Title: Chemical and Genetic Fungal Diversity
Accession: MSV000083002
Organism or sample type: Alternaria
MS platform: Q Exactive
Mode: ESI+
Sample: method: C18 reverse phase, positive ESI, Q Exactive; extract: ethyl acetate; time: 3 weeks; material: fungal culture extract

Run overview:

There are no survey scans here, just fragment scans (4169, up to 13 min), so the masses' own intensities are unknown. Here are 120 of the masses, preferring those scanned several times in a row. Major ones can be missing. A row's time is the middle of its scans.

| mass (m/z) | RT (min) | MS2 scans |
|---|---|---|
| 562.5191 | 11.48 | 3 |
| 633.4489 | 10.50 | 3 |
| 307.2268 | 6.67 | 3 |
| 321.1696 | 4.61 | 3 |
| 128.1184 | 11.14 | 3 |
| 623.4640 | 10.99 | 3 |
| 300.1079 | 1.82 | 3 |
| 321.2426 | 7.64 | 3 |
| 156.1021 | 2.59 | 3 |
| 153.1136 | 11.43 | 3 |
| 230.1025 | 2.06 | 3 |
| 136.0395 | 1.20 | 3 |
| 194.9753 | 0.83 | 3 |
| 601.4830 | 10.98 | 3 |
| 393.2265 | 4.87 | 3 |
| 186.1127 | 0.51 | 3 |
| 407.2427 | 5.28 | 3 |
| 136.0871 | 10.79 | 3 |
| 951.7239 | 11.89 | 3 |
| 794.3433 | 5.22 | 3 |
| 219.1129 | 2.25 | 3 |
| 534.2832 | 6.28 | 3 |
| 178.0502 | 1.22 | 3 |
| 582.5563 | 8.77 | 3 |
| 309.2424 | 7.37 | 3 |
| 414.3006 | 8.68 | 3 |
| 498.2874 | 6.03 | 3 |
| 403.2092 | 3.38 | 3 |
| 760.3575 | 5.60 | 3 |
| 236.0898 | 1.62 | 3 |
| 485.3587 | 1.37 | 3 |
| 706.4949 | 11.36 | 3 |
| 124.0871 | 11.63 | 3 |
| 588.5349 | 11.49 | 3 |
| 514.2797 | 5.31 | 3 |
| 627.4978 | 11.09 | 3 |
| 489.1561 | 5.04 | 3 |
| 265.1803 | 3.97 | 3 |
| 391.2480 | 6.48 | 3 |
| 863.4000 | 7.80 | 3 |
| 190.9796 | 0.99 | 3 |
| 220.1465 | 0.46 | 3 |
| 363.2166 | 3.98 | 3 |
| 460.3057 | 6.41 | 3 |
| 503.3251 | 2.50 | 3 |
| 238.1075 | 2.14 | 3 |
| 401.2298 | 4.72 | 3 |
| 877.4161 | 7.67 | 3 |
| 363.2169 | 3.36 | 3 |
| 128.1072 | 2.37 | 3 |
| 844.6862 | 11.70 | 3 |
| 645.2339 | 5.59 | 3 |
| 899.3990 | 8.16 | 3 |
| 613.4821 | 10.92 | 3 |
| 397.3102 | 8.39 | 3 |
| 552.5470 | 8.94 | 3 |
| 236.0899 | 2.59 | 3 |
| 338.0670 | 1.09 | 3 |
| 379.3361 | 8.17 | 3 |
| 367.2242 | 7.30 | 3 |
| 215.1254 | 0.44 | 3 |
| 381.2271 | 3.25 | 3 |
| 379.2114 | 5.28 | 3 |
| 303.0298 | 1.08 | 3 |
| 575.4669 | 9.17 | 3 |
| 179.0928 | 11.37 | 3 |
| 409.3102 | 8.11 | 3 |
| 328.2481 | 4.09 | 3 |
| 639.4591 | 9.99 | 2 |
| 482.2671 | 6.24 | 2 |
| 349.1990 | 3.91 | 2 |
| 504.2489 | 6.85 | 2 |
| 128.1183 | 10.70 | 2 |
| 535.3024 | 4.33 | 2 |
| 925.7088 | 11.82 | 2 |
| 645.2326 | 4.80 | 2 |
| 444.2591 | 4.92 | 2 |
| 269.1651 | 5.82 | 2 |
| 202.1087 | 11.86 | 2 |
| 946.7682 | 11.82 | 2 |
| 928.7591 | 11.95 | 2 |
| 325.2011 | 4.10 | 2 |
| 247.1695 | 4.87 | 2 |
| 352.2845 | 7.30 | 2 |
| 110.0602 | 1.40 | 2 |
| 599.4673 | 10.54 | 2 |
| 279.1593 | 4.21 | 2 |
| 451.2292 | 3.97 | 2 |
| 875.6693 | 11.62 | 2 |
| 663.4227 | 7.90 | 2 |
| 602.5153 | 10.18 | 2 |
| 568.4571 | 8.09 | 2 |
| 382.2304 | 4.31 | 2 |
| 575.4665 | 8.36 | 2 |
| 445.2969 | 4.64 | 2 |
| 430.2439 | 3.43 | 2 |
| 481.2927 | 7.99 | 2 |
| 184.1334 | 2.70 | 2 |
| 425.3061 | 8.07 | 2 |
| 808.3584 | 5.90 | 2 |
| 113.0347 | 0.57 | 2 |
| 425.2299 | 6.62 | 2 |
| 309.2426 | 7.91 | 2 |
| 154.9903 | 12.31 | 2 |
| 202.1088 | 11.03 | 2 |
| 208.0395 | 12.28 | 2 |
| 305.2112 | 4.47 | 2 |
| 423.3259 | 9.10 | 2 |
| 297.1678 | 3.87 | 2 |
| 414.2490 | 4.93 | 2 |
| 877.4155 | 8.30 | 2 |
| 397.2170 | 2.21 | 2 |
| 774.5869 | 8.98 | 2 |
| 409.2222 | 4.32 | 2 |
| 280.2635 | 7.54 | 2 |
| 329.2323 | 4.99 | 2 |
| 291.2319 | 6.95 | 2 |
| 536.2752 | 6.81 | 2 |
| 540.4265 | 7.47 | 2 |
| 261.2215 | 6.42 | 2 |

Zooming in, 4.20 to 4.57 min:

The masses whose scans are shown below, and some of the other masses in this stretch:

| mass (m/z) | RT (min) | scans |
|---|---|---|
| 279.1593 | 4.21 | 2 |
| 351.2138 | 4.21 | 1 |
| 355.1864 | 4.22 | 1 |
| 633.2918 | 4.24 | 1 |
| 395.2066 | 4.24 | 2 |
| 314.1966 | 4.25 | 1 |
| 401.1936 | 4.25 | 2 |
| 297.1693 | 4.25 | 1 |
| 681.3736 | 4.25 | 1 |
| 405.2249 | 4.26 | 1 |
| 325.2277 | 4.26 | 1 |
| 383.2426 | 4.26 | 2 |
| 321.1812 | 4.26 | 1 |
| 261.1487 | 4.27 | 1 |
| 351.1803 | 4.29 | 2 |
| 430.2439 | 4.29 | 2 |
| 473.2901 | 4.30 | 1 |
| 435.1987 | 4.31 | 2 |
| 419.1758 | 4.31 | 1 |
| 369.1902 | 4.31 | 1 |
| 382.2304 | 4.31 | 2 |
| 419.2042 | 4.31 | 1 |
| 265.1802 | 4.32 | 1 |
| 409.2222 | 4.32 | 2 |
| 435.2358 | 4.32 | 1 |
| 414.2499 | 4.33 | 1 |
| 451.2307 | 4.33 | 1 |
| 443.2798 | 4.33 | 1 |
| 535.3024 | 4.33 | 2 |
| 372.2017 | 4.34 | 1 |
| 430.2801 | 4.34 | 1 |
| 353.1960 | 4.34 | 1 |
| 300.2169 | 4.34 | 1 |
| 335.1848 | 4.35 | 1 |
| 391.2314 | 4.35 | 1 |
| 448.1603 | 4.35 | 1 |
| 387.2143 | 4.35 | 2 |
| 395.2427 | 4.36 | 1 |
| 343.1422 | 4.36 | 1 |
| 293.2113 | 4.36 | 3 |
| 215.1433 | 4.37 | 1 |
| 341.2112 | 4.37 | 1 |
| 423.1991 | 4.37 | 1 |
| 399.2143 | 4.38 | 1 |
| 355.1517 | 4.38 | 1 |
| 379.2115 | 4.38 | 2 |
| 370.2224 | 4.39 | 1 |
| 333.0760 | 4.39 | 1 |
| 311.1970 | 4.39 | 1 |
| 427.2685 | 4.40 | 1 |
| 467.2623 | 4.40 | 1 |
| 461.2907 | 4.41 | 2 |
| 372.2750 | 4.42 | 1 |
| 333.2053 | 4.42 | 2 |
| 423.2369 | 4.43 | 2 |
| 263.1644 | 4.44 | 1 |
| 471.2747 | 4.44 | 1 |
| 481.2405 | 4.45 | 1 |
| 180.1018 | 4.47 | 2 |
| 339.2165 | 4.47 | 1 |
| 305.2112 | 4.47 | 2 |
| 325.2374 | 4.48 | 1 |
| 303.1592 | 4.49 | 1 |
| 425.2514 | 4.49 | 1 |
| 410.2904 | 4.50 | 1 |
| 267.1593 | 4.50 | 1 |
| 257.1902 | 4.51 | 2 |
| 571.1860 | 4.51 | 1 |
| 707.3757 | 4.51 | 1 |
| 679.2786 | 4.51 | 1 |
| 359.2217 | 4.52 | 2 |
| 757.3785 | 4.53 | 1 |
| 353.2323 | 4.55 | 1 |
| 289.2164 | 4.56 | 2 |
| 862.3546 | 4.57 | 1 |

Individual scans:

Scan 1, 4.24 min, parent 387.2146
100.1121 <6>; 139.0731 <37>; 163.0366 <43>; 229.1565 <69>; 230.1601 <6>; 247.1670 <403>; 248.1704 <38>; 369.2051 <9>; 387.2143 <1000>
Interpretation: Ion C21H32NaO5+, likely [M+Na]+ of C21H32O5; structure open.
Chance of each structure for C21H32O5 [M+Na]+: Talarolutin B, CC1CC(=O)C2=C(O1)OC1(C)CCC3C(C)(C)C(O)CC(O)C3(C)C1C2, p=21% | Tricycloalternarene 6a, CC(CCC(O)C(C)(C)O)C1=CCC2(C)OC3=C(CC12)C(=O)CCC3O, p=11% | Tricycloalternarene E, CC(CO)CCCC(C)C1=CCC2(C)OC3=C(CC12O)C(=O)C(O)CC3, p=11% | Tricycloalternarene 6b, CC(CCC(O)C(C)(C)O)C1=CCC2(C)OC3=C(CC12)C(=O)C(O)CC3, p=8% | none of these, p=49%
Assigned peaks: m/z 387.2143 precursor | m/z 247.1670 C14H24NaO2+ | m/z 229.1565 C14H22NaO+ | m/z 163.0366 C7H8NaO3+ | m/z 139.0731 C6H12NaO2+

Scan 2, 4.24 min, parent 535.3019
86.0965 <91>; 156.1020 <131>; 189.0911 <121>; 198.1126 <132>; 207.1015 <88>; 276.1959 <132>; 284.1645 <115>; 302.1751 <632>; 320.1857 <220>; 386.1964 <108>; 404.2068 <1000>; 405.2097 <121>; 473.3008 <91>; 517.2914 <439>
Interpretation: Formula only (level 4): C28H42N2O8, [M+H]+.
Assigned peaks: m/z 517.2914 C28H41N2O7+ | m/z 473.3008 C27H41N2O5+ | m/z 404.2068 C22H30NO6+ | m/z 386.1964 C22H28NO5+ | m/z 320.1857 C18H26NO4+ | m/z 302.1751 C18H24NO3+ | m/z 284.1645 C18H22NO2+ | m/z 276.1959 C17H26NO2+ | m/z 207.1015 C12H15O3+ | m/z 198.1126 C10H16NO3+ | m/z 189.0911 C12H13O2+ | m/z 156.1020 C8H14NO2+ | m/z 86.0965 C5H12N+

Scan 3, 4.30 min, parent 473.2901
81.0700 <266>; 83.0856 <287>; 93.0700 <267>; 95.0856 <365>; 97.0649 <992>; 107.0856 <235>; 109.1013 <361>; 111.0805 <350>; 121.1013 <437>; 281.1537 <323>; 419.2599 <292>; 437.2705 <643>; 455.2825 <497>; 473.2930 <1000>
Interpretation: Low-mass fragments fit 111.0805 C7H11O+, 109.1013 C8H13+, 107.0856 C8H11+, 97.0649 C6H9O+, 95.0856 C7H11+, 93.0700 C7H9+, 83.0856 C6H11+, 81.0700 C6H9+.

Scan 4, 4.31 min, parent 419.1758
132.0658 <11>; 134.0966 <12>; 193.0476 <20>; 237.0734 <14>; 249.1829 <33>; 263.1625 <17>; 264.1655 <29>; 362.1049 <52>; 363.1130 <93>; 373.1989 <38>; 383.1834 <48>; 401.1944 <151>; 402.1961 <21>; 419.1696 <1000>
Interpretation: Neutral losses: C4H8 to 363.1130. Low-mass fragments fit 134.0966 C9H12N+, 132.0658 C5H10NO3+.

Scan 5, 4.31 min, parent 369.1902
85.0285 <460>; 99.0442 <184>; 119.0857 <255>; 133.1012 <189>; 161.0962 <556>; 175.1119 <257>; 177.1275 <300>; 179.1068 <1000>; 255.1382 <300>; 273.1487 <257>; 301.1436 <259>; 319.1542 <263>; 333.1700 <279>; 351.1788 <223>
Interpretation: Best ion formula, uncertain: C19H29O7+. Another ion of the same compound would help confirm this.
Assigned peaks: m/z 333.1700 C19H25O5+ | m/z 319.1542 C18H23O5+ | m/z 301.1436 C18H21O4+ | m/z 273.1487 C17H21O3+ | m/z 255.1382 C17H19O2+ | m/z 179.1068 C11H15O2+ | m/z 177.1275 C12H17O+ | m/z 175.1119 C12H15O+ | m/z 161.0962 C11H13O+ | m/z 133.1012 C10H13+ | m/z 119.0857 C9H11+ | m/z 99.0442 C5H7O2+ | m/z 85.0285 C4H5O2+

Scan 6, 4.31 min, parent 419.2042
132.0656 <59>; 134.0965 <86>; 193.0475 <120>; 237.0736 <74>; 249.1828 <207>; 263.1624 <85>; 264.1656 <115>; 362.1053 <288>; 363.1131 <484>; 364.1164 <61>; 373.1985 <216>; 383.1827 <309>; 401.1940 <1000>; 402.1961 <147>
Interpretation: Ion C21H32NaO7+, likely [M+Na]+ of C21H32O7; structure open.
Assigned peaks: m/z 401.1940 C21H30NaO6+ | m/z 373.1985 C20H30NaO5+ | m/z 263.1624 C14H24NaO3+ | m/z 249.1828 C14H26NaO2+ | m/z 237.0736 C10H14NaO5+ | m/z 193.0475 C8H10NaO4+

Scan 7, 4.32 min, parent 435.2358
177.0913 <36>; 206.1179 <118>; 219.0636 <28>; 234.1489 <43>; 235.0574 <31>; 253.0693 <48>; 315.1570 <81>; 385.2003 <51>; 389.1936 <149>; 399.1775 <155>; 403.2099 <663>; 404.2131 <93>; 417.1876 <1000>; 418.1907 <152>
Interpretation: Neutral losses: CH4O to 403.2099, C2H6O to 389.1936.

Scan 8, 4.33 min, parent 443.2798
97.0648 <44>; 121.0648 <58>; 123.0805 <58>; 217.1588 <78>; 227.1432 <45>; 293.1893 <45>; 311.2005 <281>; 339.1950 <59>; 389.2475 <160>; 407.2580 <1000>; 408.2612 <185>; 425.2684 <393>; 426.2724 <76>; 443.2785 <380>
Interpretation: The ion is C27H39O5+.
Assigned peaks: m/z 443.2785 precursor | m/z 425.2684 C27H37O4+ | m/z 407.2580 C27H35O3+ | m/z 389.2475 C27H33O2+ | m/z 339.1950 C22H27O3+ | m/z 311.2005 C21H27O2+ | m/z 293.1893 C21H25O+ | m/z 227.1432 C16H19O+ | m/z 217.1588 C15H21O+ | m/z 123.0805 C8H11O+ | m/z 121.0648 C8H9O+ | m/z 97.0648 C6H9O+

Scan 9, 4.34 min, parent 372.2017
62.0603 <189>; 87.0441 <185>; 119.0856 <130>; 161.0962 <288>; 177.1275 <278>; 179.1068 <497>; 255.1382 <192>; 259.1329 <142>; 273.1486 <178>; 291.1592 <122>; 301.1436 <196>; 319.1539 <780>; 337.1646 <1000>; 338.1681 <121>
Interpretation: Ion C18H30NO7+, likely [M+NH4]+ of C18H26O7; structure open.
Assigned peaks: m/z 337.1646 C18H25O6+ | m/z 319.1539 C18H23O5+ | m/z 301.1436 C18H21O4+ | m/z 291.1592 C17H23O4+ | m/z 273.1486 C17H21O3+ | m/z 259.1329 C16H19O3+ | m/z 255.1382 C17H19O2+ | m/z 179.1068 C11H15O2+ | m/z 177.1275 C12H17O+ | m/z 161.0962 C11H13O+ | m/z 119.0856 C9H11+ | m/z 87.0441 C4H7O2+

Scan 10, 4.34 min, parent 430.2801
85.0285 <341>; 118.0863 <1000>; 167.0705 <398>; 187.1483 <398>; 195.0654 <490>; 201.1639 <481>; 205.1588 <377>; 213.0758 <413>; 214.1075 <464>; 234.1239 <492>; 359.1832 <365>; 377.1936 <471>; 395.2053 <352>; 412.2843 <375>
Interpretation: Best ion formula, uncertain: C22H40NO7+.
Assigned peaks: m/z 214.1075 C10H16NO4+ | m/z 213.0758 C10H13O5+ | m/z 205.1588 C14H21O+ | m/z 201.1639 C15H21+ | m/z 195.0654 C10H11O4+ | m/z 187.1483 C14H19+ | m/z 167.0705 C9H11O3+ | m/z 118.0863 C5H12NO2+ | m/z 85.0285 C4H5O2+

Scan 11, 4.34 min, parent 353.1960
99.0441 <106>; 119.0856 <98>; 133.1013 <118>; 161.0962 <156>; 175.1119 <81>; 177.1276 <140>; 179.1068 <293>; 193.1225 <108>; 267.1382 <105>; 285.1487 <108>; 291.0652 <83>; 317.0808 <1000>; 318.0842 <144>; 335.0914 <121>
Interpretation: Best ion formula, uncertain: C19H29O6+. Much of the strong signal is not assigned to this ion.

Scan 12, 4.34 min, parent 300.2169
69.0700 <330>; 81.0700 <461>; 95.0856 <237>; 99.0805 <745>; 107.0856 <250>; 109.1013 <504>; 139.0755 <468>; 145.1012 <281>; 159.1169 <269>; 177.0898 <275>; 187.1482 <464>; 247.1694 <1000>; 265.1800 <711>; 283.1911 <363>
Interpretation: The ion is C16H30NO4+.
Assigned peaks: m/z 283.1911 C16H27O4+ | m/z 265.1800 C16H25O3+ | m/z 247.1694 C16H23O2+ | m/z 187.1482 C14H19+ | m/z 159.1169 C12H15+ | m/z 145.1012 C11H13+ | m/z 139.0755 C8H11O2+ | m/z 109.1013 C8H13+ | m/z 107.0856 C8H11+ | m/z 99.0805 C6H11O+ | m/z 95.0856 C7H11+ | m/z 81.0700 C6H9+ | m/z 69.0700 C5H9+

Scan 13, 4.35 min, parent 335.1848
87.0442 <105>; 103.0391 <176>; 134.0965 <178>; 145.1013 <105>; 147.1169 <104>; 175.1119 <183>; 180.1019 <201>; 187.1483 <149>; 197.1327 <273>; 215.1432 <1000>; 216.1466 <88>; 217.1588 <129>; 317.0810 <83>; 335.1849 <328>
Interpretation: The ion is C19H27O5+.
Assigned peaks: m/z 335.1849 precursor | m/z 217.1588 C15H21O+ | m/z 215.1432 C15H19O+ | m/z 197.1327 C15H17+ | m/z 187.1483 C14H19+ | m/z 175.1119 C12H15O+ | m/z 147.1169 C11H15+ | m/z 145.1013 C11H13+ | m/z 103.0391 C4H7O3+ | m/z 87.0442 C4H7O2+

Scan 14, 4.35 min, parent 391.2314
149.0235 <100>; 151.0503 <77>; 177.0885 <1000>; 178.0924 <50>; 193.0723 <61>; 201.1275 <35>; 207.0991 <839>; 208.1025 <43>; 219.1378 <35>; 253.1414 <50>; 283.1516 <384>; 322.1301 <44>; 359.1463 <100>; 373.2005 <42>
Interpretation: C15H30N6O6, [M+H]+: Hexa(methoxymethyl)melamine or an isomer (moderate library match). COCN(COC)c1nc(N(COC)COC)nc(N(COC)COC)n1. Belongs to Organic nitrogen compounds > Organonitrogen compounds.
Assigned peaks: m/z 207.0991 C8H11N6O+ | m/z 177.0885 C7H9N6+

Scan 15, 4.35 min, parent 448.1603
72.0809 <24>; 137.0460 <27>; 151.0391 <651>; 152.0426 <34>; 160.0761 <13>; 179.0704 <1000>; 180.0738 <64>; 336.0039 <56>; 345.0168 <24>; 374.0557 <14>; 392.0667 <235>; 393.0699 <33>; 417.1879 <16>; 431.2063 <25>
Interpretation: Best ion formula, uncertain: C22H26NO9+.
Assigned peaks: m/z 179.0704 C10H11O3+ | m/z 151.0391 C8H7O3+

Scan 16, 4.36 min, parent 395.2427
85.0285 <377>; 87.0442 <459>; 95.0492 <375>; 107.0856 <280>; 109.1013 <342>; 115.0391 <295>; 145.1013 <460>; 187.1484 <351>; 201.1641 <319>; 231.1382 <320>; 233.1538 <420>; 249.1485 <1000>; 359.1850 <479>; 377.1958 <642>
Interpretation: Ion C22H35O6+, likely [M+H]+ of C22H34O6; structure open.
Assigned peaks: m/z 249.1485 C15H21O3+ | m/z 233.1538 C15H21O2+ | m/z 231.1382 C15H19O2+ | m/z 201.1641 C15H21+ | m/z 187.1484 C14H19+ | m/z 145.1013 C11H13+ | m/z 115.0391 C5H7O3+ | m/z 109.1013 C8H13+ | m/z 107.0856 C8H11+ | m/z 95.0492 C6H7O+ | m/z 87.0442 C4H7O2+ | m/z 85.0285 C4H5O2+

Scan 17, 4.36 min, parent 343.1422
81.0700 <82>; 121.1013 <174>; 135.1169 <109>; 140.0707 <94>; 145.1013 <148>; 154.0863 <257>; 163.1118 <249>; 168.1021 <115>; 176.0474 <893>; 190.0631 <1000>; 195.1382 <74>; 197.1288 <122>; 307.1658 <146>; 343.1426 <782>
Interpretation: Neutral losses: HCl to 307.1658. Low-mass fragments fit 168.1021 C9H14NO2+, 163.1118 C11H15O+, 154.0863 C8H12NO2+, 145.1013 C11H13+, 140.0707 C7H10NO2+, 135.1169 C10H15+, 81.0700 C6H9+.

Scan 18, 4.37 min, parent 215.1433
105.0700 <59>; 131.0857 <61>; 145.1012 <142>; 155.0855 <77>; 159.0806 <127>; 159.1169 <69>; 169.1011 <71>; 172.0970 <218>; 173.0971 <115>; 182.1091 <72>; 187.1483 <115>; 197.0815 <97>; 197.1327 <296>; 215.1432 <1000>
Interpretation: The ion is C15H19O+.
Assigned peaks: m/z 215.1432 precursor | m/z 197.1327 C15H17+ | m/z 187.1483 C14H19+ | m/z 182.1091 C14H14+• | m/z 173.0971 C12H13O+ | m/z 169.1011 C13H13+ | m/z 159.1169 C12H15+ | m/z 159.0806 C11H11O+ | m/z 155.0855 C12H11+ | m/z 145.1012 C11H13+ | m/z 131.0857 C10H11+ | m/z 105.0700 C8H9+

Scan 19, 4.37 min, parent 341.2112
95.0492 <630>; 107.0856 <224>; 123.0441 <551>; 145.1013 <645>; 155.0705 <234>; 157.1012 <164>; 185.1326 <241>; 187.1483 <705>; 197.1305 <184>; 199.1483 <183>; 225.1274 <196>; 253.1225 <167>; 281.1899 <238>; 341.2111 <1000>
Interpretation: The ion is C22H29O3+.
Assigned peaks: m/z 341.2111 precursor | m/z 281.1899 C20H25O+ | m/z 253.1225 C17H17O2+ | m/z 225.1274 C16H17O+ | m/z 199.1483 C15H19+ | m/z 187.1483 C14H19+ | m/z 185.1326 C14H17+ | m/z 157.1012 C12H13+ | m/z 155.0705 C8H11O3+ | m/z 145.1013 C11H13+ | m/z 123.0441 C7H7O2+ | m/z 107.0856 C8H11+ | m/z 95.0492 C6H7O+

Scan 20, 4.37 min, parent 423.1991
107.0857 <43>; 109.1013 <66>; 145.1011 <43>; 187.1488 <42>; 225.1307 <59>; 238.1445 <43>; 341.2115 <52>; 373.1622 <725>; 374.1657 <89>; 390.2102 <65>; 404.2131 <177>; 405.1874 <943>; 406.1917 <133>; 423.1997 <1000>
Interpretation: Ion C20H32NaO8+, likely [M+Na]+ of C20H32O8; structure open.
Assigned peaks: m/z 423.1997 precursor | m/z 405.1874 C20H30NaO7+ | m/z 187.1488 C14H19+ | m/z 145.1011 C11H13+ | m/z 109.1013 C8H13+ | m/z 107.0857 C8H11+

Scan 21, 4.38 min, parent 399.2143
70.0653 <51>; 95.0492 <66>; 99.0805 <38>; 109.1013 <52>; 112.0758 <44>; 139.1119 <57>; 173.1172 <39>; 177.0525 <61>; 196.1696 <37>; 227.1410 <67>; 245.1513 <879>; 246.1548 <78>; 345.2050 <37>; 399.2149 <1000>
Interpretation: Ion C22H32NaO5+, likely [M+Na]+ of C22H32O5; structure open.
Assigned peaks: m/z 399.2149 precursor | m/z 345.2050 C19H30NaO4+ | m/z 245.1513 C14H22NaO2+ | m/z 227.1410 C14H20NaO+ | m/z 177.0525 C8H10NaO3+ | m/z 173.1172 C9H17O3+ | m/z 139.1119 C9H15O+ | m/z 109.1013 C8H13+ | m/z 99.0805 C6H11O+ | m/z 95.0492 C6H7O+

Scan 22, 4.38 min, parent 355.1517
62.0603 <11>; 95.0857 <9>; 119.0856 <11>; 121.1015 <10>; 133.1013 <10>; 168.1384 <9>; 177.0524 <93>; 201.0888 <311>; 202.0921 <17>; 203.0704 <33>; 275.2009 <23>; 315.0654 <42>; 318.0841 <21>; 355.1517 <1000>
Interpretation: Ion C19H24NaO5+, likely [M+Na]+ of C19H24O5; structure open.
Assigned peaks: m/z 355.1517 precursor | m/z 203.0704 C12H11O3+ | m/z 201.0888 C11H14NaO2+ | m/z 177.0524 C8H10NaO3+

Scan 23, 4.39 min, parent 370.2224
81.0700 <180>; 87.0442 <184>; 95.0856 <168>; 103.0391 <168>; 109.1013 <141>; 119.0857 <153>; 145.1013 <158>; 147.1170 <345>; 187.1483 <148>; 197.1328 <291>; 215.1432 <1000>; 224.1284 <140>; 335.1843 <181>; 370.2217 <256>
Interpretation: Best ion formula, uncertain: C19H32NO6+.
Assigned peaks: m/z 370.2217 precursor | m/z 224.1284 C12H18NO3+ | m/z 197.1328 C15H17+ | m/z 187.1483 C14H19+ | m/z 147.1170 C11H15+ | m/z 145.1013 C11H13+ | m/z 119.0857 C9H11+ | m/z 109.1013 C8H13+ | m/z 103.0391 C4H7O3+ | m/z 95.0856 C7H11+ | m/z 87.0442 C4H7O2+ | m/z 81.0700 C6H9+

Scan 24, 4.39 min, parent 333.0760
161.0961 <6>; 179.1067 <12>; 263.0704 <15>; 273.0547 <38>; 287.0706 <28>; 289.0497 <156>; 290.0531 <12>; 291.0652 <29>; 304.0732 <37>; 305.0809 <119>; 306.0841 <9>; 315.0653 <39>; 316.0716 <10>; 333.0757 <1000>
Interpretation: The ion is C20H13O5+.
Chance of each structure for C20H12O5 [M+H]+: O=C1CCC(O)=c2c1c(O)cc1c3ccc(O)c4c3-c(ccc4=O)c21, p=22% | 1,4,9-trihydroxy-1,2-dihydroperylene-3,10-dione, O=c1ccc2c3c(c4ccc(O)c5c(=O)ccc2c45)C(O)CC(O)=c13, p=20% | Halenaquinone, CC12CCC(=O)c3coc(c31)C(=O)c1cc3c(cc12)C(=O)C=CC3=O, p=7% | none of these, p=51%
Assigned peaks: m/z 333.0757 precursor | m/z 315.0653 C20H11O4+ | m/z 305.0809 C19H13O4+ | m/z 304.0732 C19H12O4+• | m/z 291.0652 C18H11O4+ | m/z 287.0706 C19H11O3+ | m/z 263.0704 C17H11O3+

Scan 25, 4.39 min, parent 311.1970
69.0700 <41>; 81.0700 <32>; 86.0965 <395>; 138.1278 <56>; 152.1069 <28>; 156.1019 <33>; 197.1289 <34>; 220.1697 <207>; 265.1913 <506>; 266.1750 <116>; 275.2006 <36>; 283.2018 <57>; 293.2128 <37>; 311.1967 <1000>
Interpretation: Best ion formula, uncertain: C16H27N2O4+. This scan alone may not settle the call.
Assigned peaks: m/z 311.1967 precursor | m/z 283.2018 C15H27N2O3+ | m/z 266.1750 C15H24NO3+ | m/z 265.1913 C15H25N2O2+ | m/z 220.1697 C14H22NO+ | m/z 197.1289 C10H17N2O2+ | m/z 156.1019 C8H14NO2+ | m/z 152.1069 C9H14NO+ | m/z 138.1278 C9H16N+ | m/z 86.0965 C5H12N+ | m/z 81.0700 C6H9+ | m/z 69.0700 C5H9+

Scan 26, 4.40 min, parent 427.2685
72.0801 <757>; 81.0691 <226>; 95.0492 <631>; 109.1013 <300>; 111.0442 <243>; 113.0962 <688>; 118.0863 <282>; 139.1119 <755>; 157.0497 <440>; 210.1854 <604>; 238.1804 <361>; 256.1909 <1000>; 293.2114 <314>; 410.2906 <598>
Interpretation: Low-mass fragments fit 157.0497 C7H9O4+, 139.1119 C9H15O+, 118.0863 C5H12NO2+, 113.0962 C7H13O+, 111.0442 C6H7O2+, 109.1013 C8H13+, 95.0492 C6H7O+.

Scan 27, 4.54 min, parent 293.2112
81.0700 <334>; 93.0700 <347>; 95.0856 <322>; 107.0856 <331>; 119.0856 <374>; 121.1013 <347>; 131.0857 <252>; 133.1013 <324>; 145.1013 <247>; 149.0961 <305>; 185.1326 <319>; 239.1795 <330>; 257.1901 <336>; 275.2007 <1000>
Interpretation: The ion is C18H29O3+.
Assigned peaks: m/z 275.2007 C18H27O2+ | m/z 257.1901 C18H25O+ | m/z 239.1795 C18H23+ | m/z 149.0961 C10H13O+ | m/z 145.1013 C11H13+ | m/z 133.1013 C10H13+ | m/z 131.0857 C10H11+ | m/z 119.0856 C9H11+ | m/z 107.0856 C8H11+ | m/z 95.0856 C7H11+ | m/z 93.0700 C7H9+ | m/z 81.0700 C6H9+

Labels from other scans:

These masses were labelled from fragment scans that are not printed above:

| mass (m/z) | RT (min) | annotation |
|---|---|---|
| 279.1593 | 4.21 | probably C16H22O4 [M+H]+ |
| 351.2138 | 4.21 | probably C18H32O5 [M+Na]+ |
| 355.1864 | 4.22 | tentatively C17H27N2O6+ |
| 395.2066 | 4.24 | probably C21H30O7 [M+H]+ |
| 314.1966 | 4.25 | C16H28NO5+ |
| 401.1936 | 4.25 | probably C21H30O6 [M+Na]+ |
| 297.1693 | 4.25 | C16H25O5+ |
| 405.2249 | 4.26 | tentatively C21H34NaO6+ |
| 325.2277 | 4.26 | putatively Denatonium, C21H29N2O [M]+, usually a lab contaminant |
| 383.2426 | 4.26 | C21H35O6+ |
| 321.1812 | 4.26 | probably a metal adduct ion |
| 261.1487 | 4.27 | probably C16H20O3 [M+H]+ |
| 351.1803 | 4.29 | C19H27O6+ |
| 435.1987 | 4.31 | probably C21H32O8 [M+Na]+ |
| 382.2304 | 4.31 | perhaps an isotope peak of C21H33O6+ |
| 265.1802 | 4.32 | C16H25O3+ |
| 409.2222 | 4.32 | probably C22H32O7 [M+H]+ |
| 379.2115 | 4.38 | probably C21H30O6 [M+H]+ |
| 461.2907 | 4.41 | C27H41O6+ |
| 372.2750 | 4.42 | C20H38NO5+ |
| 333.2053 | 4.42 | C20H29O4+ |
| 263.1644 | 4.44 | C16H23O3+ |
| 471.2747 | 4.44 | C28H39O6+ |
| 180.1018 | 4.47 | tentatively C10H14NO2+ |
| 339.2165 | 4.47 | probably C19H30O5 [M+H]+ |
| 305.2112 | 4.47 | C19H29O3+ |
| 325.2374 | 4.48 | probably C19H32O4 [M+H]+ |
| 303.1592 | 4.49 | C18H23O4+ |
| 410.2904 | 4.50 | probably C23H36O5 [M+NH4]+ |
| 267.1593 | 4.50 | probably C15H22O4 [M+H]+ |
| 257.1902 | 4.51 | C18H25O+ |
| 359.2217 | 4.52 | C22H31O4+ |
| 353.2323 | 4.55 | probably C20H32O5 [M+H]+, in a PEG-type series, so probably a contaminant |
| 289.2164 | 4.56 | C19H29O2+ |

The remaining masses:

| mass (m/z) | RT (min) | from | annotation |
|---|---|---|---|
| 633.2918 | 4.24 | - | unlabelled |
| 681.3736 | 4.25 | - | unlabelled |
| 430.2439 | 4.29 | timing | probably [M+NH4]+ of the molecule that gives 435.1987 (C21H32O8) |
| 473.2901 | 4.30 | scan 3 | unlabelled |
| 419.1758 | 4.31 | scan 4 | unlabelled |
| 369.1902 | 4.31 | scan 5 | tentatively C19H29O7+ |
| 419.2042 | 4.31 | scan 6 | probably C21H32O7 [M+Na]+ |
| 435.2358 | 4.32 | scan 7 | unlabelled |
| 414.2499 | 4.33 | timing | probably [M+NH4]+ of the molecule that gives 419.2042 (C21H32O7) |
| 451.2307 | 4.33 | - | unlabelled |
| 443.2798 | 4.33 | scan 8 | C27H39O5+ |
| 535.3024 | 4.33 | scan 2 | probably C28H42N2O8 [M+H]+ |
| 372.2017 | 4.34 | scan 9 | probably C18H26O7 [M+NH4]+ |
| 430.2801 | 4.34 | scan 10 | tentatively C22H40NO7+ |
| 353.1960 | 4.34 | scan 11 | tentatively C19H29O6+ (the spectrum may be mixed) |
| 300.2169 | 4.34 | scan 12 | C16H30NO4+ |
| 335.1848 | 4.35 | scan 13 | C19H27O5+ |
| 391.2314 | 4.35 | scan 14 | tentatively Hexa(methoxymethyl)melamine or an isomer, C15H30N6O6 [M+H]+, usually a lab contaminant |
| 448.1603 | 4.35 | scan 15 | tentatively C22H26NO9+ |
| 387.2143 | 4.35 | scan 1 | probably C21H32O5 [M+Na]+ |
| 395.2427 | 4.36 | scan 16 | probably C22H34O6 [M+H]+ |
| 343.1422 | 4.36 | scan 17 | unlabelled |
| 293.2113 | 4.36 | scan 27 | C18H29O3+ |
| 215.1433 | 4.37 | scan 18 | C15H19O+ |
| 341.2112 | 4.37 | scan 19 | C22H29O3+ |
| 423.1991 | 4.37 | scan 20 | probably C20H32O8 [M+Na]+ |
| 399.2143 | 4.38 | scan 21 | probably C22H32O5 [M+Na]+ |
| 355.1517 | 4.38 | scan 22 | probably C19H24O5 [M+Na]+ |
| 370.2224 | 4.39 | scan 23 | tentatively C19H32NO6+ |
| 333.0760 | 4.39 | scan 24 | C20H13O5+ |
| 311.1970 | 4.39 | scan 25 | tentatively C16H27N2O4+ |
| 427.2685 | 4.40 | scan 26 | unlabelled |
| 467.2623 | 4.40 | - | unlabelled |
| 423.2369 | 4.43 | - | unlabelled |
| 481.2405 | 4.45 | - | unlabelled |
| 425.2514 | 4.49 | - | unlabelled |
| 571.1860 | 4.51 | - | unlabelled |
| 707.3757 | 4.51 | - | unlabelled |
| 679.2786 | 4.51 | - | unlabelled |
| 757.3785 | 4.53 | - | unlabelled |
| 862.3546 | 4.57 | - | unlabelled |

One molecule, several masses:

- At 4.31 min, 2 masses probably come from one molecule, C21H32O8: 435.1987 [M+Na]+ and 430.2439 [M+NH4]+.
- At 4.31 min, 2 masses probably come from one molecule, C21H32O7: 419.2042 [M+Na]+ and 414.2499 [M+NH4]+.